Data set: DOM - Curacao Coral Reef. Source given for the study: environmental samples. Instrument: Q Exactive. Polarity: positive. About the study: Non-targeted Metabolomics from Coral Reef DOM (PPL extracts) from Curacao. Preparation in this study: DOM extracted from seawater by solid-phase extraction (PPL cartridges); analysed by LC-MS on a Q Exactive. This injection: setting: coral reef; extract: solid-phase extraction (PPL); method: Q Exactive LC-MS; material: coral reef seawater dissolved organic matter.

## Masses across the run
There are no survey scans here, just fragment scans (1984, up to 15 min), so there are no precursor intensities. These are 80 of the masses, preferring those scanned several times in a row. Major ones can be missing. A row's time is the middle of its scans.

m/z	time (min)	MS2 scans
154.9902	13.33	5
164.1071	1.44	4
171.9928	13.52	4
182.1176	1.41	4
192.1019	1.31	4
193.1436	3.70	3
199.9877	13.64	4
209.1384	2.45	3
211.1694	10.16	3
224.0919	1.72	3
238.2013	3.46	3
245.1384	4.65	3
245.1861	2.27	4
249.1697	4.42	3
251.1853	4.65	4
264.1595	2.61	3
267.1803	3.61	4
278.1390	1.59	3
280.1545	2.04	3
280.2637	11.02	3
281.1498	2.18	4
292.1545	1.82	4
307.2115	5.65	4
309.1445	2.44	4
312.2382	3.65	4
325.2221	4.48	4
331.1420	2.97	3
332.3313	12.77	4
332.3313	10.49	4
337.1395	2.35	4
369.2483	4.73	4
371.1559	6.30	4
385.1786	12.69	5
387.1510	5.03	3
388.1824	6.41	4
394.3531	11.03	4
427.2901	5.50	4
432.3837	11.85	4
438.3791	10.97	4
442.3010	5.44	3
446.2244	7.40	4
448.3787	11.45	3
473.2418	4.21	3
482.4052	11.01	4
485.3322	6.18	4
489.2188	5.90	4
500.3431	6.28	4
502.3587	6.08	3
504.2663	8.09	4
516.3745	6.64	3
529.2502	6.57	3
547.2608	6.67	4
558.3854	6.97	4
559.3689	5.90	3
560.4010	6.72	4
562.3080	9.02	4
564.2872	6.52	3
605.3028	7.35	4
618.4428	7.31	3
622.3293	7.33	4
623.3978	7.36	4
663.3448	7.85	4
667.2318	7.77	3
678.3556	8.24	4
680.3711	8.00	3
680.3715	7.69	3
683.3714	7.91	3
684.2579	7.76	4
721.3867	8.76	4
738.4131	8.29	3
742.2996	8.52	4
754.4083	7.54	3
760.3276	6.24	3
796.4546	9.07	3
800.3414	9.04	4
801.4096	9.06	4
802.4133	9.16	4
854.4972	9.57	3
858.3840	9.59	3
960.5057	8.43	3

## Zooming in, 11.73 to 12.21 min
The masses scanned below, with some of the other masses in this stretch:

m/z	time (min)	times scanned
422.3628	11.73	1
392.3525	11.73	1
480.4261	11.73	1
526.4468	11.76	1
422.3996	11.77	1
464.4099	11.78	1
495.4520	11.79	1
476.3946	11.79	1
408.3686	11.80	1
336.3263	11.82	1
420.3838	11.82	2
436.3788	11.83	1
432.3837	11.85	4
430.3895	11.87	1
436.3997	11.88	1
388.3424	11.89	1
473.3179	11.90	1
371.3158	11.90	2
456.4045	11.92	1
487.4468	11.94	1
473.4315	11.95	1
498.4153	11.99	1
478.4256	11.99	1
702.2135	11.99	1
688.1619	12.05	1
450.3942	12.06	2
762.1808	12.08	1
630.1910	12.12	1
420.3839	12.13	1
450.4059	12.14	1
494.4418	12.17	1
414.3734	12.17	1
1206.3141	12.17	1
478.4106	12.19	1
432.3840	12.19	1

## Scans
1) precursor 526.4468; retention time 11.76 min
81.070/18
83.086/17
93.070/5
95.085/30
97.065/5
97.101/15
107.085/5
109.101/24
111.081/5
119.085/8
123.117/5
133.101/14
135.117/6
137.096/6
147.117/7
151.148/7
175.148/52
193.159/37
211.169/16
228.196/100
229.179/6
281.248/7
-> Formula only (level 4): ion C31H60NO5+; adduct uncertain.
Annotated peaks: m/z 81.070 C6H9+; m/z 83.086 C6H11+; m/z 93.070 C7H9+; m/z 95.085 C7H11+; m/z 97.065 C6H9O+; m/z 97.101 C7H13+; m/z 107.085 C8H11+; m/z 109.101 C8H13+; m/z 111.081 C7H11O+; m/z 119.085 C9H11+; m/z 123.117 C9H15+; m/z 133.101 C10H13+; m/z 135.117 C10H15+; m/z 137.096 C9H13O+; m/z 147.117 C11H15+; m/z 151.148 C11H19+; m/z 175.148 C13H19+; m/z 193.159 C13H21O+; m/z 211.169 C13H23O2+; m/z 228.196 C13H26NO2+; m/z 229.179 C13H25O3+; m/z 281.248 C18H33O2+

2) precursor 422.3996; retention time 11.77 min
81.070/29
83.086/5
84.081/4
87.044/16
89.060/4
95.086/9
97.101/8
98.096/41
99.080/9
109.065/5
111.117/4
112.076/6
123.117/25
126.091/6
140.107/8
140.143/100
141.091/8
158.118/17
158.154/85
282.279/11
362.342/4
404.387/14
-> The ion is C27H52NO2+. Estimated probability 1.00.
Annotated peaks: m/z 81.070 C6H9+; m/z 83.086 C6H11+; m/z 84.081 C5H10N+; m/z 87.044 C4H7O2+; m/z 95.086 C7H11+; m/z 97.101 C7H13+; m/z 98.096 C6H12N+; m/z 99.080 C6H11O+; m/z 109.065 C7H9O+; m/z 112.076 C6H10NO+; m/z 123.117 C9H15+; m/z 126.091 C7H12NO+; m/z 140.107 C8H14NO+; m/z 140.143 C9H18N+; m/z 141.091 C8H13O2+; m/z 158.118 C8H16NO2+; m/z 158.154 C9H20NO+; m/z 282.279 C18H36NO+; m/z 404.387 C27H50NO+ loss of H2O

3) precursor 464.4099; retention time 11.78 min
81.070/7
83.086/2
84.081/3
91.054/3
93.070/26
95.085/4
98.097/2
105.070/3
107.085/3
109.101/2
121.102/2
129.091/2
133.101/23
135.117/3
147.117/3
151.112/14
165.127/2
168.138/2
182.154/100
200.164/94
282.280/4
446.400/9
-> The ion is C29H54NO3+. Estimated probability 0.91.
Annotated peaks: m/z 81.070 C6H9+; m/z 93.070 C7H9+; m/z 95.085 C7H11+; m/z 133.101 C10H13+; m/z 151.112 C10H15O+; m/z 182.154 C11H20NO+; m/z 200.164 C11H22NO2+; m/z 446.400 C29H52NO2+ loss of H2O

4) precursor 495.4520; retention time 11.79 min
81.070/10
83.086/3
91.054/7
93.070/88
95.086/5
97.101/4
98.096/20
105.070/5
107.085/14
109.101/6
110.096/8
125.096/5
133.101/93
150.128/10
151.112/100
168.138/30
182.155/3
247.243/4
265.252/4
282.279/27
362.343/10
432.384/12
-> Ion formula probably C30H59N2O3+. Another ion of the same compound would help confirm this. Estimated probability 0.83.
Annotated peaks: m/z 81.070 C6H9+; m/z 91.054 C7H7+; m/z 93.070 C7H9+; m/z 95.086 C7H11+; m/z 97.101 C7H13+; m/z 98.096 C6H12N+; m/z 105.070 C8H9+; m/z 107.085 C8H11+; m/z 109.101 C8H13+; m/z 110.096 C7H12N+; m/z 125.096 C8H13O+; m/z 133.101 C10H13+; m/z 150.128 C10H16N+; m/z 151.112 C10H15O+; m/z 168.138 C10H18NO+; m/z 247.243 C18H31+; m/z 282.279 C18H36NO+; m/z 362.343 C24H44NO+; m/z 432.384 C28H50NO2+

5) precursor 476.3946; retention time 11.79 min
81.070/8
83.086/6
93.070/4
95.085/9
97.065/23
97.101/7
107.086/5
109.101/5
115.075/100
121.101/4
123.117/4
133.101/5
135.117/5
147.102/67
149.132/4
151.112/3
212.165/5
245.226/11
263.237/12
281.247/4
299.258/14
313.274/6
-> C26H54NO6+; most likely C26H50O6 as [M+NH4]+. No structure assigned. Estimated probability 0.95.
Annotated peaks: m/z 81.070 C6H9+; m/z 83.086 C6H11+; m/z 93.070 C7H9+; m/z 95.085 C7H11+; m/z 97.065 C6H9O+; m/z 97.101 C7H13+; m/z 107.086 C8H11+; m/z 109.101 C8H13+; m/z 115.075 C6H11O2+; m/z 123.117 C9H15+; m/z 133.101 C10H13+; m/z 135.117 C10H15+; m/z 147.102 C7H15O3+; m/z 149.132 C11H17+; m/z 212.165 C12H22NO2+; m/z 245.226 C18H29+; m/z 299.258 C18H35O3+; m/z 313.274 C19H37O3+

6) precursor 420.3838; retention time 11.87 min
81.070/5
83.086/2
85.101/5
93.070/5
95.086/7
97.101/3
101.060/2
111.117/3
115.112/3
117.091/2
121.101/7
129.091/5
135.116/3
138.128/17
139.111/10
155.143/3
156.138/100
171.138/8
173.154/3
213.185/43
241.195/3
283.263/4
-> Ion formula probably C27H50NO2+. Estimated probability 0.81.
Annotated peaks: m/z 81.070 C6H9+; m/z 85.101 C6H13+; m/z 93.070 C7H9+; m/z 95.086 C7H11+; m/z 121.101 C9H13+; m/z 129.091 C7H13O2+; m/z 138.128 C9H16N+; m/z 139.111 C9H15O+; m/z 156.138 C9H18NO+; m/z 171.138 C10H19O2+; m/z 213.185 C13H25O2+

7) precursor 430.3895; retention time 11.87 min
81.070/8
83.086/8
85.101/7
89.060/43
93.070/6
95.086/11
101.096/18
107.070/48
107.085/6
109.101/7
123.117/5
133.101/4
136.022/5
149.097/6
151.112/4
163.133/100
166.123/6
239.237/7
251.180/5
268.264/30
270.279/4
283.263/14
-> Ion formula probably C25H52NO4+. Estimated probability 0.88.
Annotated peaks: m/z 81.070 C6H9+; m/z 83.086 C6H11+; m/z 85.101 C6H13+; m/z 93.070 C7H9+; m/z 95.086 C7H11+; m/z 101.096 C6H13O+; m/z 107.070 C4H11O3+; m/z 107.085 C8H11+; m/z 109.101 C8H13+; m/z 123.117 C9H15+; m/z 133.101 C10H13+; m/z 149.097 C10H13O+; m/z 163.133 C8H19O3+; m/z 166.123 C10H16NO+; m/z 239.237 C16H31O+; m/z 268.264 C17H34NO+; m/z 283.263 C18H35O2+

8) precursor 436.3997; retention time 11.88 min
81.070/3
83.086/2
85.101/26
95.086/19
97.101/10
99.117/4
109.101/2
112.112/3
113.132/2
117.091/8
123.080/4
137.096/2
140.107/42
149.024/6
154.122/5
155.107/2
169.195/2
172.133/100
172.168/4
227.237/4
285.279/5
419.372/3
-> The ion is C24H54NO5+. Estimated probability 0.97. Class: Organooxygen compounds.
Annotated peaks: m/z 85.101 C6H13+; m/z 95.086 C7H11+; m/z 97.101 C7H13+; m/z 117.091 C6H13O2+; m/z 123.080 C8H11O+; m/z 154.122 C9H16NO+; m/z 172.133 C9H18NO2+

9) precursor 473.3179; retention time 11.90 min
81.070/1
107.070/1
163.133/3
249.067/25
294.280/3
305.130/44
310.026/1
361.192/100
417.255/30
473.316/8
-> C29H46O3P+; most likely C29H45O3P as [M+H]+. No structure assigned. Estimated probability 0.92. Class: Benzene and substituted derivatives.
Candidates for C29H45O3P [M+H]+, with the chance of each: CC(C)(C)c1ccc(OP(C)(=O)Oc2ccc(C(C)(C)C)cc2C(C)(C)C)c(C(C)(C)C)c1 0.25; bis(2,4-ditert-butylphenyl) methyl phosphite, COP(Oc1ccc(C(C)(C)C)cc1C(C)(C)C)Oc1ccc(C(C)(C)C)cc1C(C)(C)C 0.14; Cc1cc(C(C)(C)C)c(OP(O)Oc2ccc(C(C)(C)C)cc2C(C)(C)C)c(C(C)(C)C)c1 0.11; not listed 0.50
Annotated peaks: m/z 249.067 C13H14O3P+; m/z 305.130 C17H22O3P+; m/z 361.192 C21H30O3P+; m/z 417.255 C25H38O3P+ loss of C4H8; m/z 473.316 precursor

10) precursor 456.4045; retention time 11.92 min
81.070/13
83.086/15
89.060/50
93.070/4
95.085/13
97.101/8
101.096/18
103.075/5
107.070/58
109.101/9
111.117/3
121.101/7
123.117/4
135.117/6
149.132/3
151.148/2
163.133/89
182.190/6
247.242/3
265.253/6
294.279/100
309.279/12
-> Ion formula probably C27H54NO4+. Estimated probability 0.81.
Annotated peaks: m/z 81.070 C6H9+; m/z 83.086 C6H11+; m/z 95.085 C7H11+; m/z 97.101 C7H13+; m/z 101.096 C6H13O+; m/z 103.075 C5H11O2+; m/z 107.070 C4H11O3+; m/z 109.101 C8H13+; m/z 121.101 C9H13+; m/z 135.117 C10H15+; m/z 163.133 C8H19O3+; m/z 182.190 C12H24N+; m/z 265.253 C18H33O+; m/z 294.279 C19H36NO+; m/z 309.279 C20H37O2+

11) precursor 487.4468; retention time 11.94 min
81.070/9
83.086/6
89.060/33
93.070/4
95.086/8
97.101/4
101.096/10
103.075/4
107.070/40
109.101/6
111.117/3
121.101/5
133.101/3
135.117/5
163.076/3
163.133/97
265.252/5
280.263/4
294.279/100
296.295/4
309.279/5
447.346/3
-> Fragments with one fitting formula: 163.133 C8H19O3+, 109.101 C8H13+, 107.070 C4H11O3+, 101.096 C6H13O+, 95.086 C7H11+, 89.060 C4H9O2+, 83.086 C6H11+, 81.070 C6H9+. Possible markers: 89.060 (polyethylene glycol unit). Ranked ion formulas (unconfirmed): C28H59N2O4+, score 0.40. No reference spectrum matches.

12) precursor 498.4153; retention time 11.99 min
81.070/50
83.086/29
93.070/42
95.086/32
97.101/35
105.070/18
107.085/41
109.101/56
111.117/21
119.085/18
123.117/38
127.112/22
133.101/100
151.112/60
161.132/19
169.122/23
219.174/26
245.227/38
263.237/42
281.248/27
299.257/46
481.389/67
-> C29H56NO5+; most likely C29H52O5 as [M+NH4]+. No structure assigned. Estimated probability 0.98.
Annotated peaks: m/z 81.070 C6H9+; m/z 83.086 C6H11+; m/z 93.070 C7H9+; m/z 95.086 C7H11+; m/z 97.101 C7H13+; m/z 105.070 C8H9+; m/z 107.085 C8H11+; m/z 109.101 C8H13+; m/z 111.117 C8H15+; m/z 119.085 C9H11+; m/z 123.117 C9H15+; m/z 127.112 C8H15O+; m/z 133.101 C10H13+; m/z 151.112 C10H15O+; m/z 161.132 C12H17+; m/z 169.122 C10H17O2+; m/z 219.174 C15H23O+; m/z 245.227 C18H29+; m/z 263.237 C18H31O+; m/z 281.248 C18H33O2+; m/z 299.257 C18H35O3+; m/z 481.389 C29H53O5+ loss of NH3

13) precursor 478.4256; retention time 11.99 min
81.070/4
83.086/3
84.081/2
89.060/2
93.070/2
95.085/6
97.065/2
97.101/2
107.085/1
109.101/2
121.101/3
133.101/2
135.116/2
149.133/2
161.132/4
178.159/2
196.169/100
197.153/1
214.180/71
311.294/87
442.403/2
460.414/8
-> The ion is C30H56NO3+. Estimated probability 0.96. Class: Fatty Acyls.
Annotated peaks: m/z 81.070 C6H9+; m/z 95.085 C7H11+; m/z 161.132 C12H17+; m/z 196.169 C12H22NO+; m/z 214.180 C12H24NO2+; m/z 311.294 C20H39O2+; m/z 460.414 C30H54NO2+ loss of H2O

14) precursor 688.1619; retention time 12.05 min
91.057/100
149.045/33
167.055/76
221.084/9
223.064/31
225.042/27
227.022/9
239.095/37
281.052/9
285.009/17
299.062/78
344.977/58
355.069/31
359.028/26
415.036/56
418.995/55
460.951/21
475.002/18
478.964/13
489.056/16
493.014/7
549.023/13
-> Reads as siloxane background ion. Estimated probability 0.95.

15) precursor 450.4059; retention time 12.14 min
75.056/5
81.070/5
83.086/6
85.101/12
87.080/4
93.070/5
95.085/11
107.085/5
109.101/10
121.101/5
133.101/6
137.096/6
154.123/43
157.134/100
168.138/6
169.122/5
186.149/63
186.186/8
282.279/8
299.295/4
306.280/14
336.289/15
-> Ranked ion formulas (unconfirmed): C27H52N3O2+, score 0.52. The first would be C27H51N3O2 as [M+H]+. Under C27H52N3O2+: assigned product ions: 336.289 C21H38NO2+, 299.295 C19H39O2+, 282.279 C18H36NO+, 186.186 C11H24NO+, 186.149 C10H20NO2+, 169.122 C10H17O2+, 168.138 C10H18NO+, 157.134 C8H17N2O+, 154.123 C9H16NO+, 137.096 C9H13O+, 133.101 C10H13+, 121.101 C9H13+, 109.101 C8H13+, 107.085 C8H11+, 95.085 C7H11+, 93.070 C7H9+, 87.080 C5H11O+, 85.101 C6H13+, 83.086 C6H11+, 81.070 C6H9+, 75.056 C2H7N2O+. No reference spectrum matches.

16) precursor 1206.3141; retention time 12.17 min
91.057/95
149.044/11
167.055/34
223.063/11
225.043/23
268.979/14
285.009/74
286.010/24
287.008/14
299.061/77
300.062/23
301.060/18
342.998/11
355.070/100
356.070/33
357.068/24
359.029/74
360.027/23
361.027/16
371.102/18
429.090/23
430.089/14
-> Reads as siloxane background ion. Estimated probability 0.95.

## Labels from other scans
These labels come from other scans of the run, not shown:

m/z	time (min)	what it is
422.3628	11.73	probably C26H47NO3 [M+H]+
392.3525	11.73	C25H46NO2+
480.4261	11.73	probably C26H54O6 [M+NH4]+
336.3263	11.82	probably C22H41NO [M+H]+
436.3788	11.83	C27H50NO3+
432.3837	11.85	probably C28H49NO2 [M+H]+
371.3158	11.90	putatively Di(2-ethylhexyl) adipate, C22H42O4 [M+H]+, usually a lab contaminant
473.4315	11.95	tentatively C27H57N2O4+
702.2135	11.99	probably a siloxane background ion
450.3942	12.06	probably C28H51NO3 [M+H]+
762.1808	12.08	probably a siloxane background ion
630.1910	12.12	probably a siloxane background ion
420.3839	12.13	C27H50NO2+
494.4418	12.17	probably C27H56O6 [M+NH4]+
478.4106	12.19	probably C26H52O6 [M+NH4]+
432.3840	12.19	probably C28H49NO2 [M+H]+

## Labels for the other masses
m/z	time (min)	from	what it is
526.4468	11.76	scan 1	C31H60NO5+
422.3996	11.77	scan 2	C27H52NO2+
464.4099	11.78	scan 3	C29H54NO3+
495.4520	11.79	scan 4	tentatively C30H59N2O3+
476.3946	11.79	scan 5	probably C26H50O6 [M+NH4]+
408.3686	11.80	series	probably a PEG-type polymer or detergent, one of a series with steps of C2H4O
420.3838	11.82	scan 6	tentatively C27H50NO2+
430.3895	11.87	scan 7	tentatively C25H52NO4+
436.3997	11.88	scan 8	C24H54NO5+
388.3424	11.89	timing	probably [M+NH4]+ of the molecule that gives 371.3158 (putatively Di(2-ethylhexyl) adipate), usually a lab contaminant
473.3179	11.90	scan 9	probably C29H45O3P [M+H]+
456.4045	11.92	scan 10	tentatively C27H54NO4+
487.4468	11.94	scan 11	unlabelled
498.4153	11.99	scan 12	probably C29H52O5 [M+NH4]+
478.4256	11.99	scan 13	C30H56NO3+
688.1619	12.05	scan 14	probably a siloxane background ion
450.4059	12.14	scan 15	unlabelled
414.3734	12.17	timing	probably [M+H-H2O]+ of the molecule that gives 432.3840 (C28H49NO2)
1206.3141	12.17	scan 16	probably a siloxane background ion

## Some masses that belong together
- At 11.90 min, 2 masses probably come from one molecule, putatively Di(2-ethylhexyl) adipate (C22H42O4), usually a lab contaminant: 371.3158 [M+H]+ and 388.3424 [M+NH4]+.
- At 12.19 min, 2 masses probably come from one molecule, C28H49NO2: 432.3840 [M+H]+ and 414.3734 [M+H-H2O]+.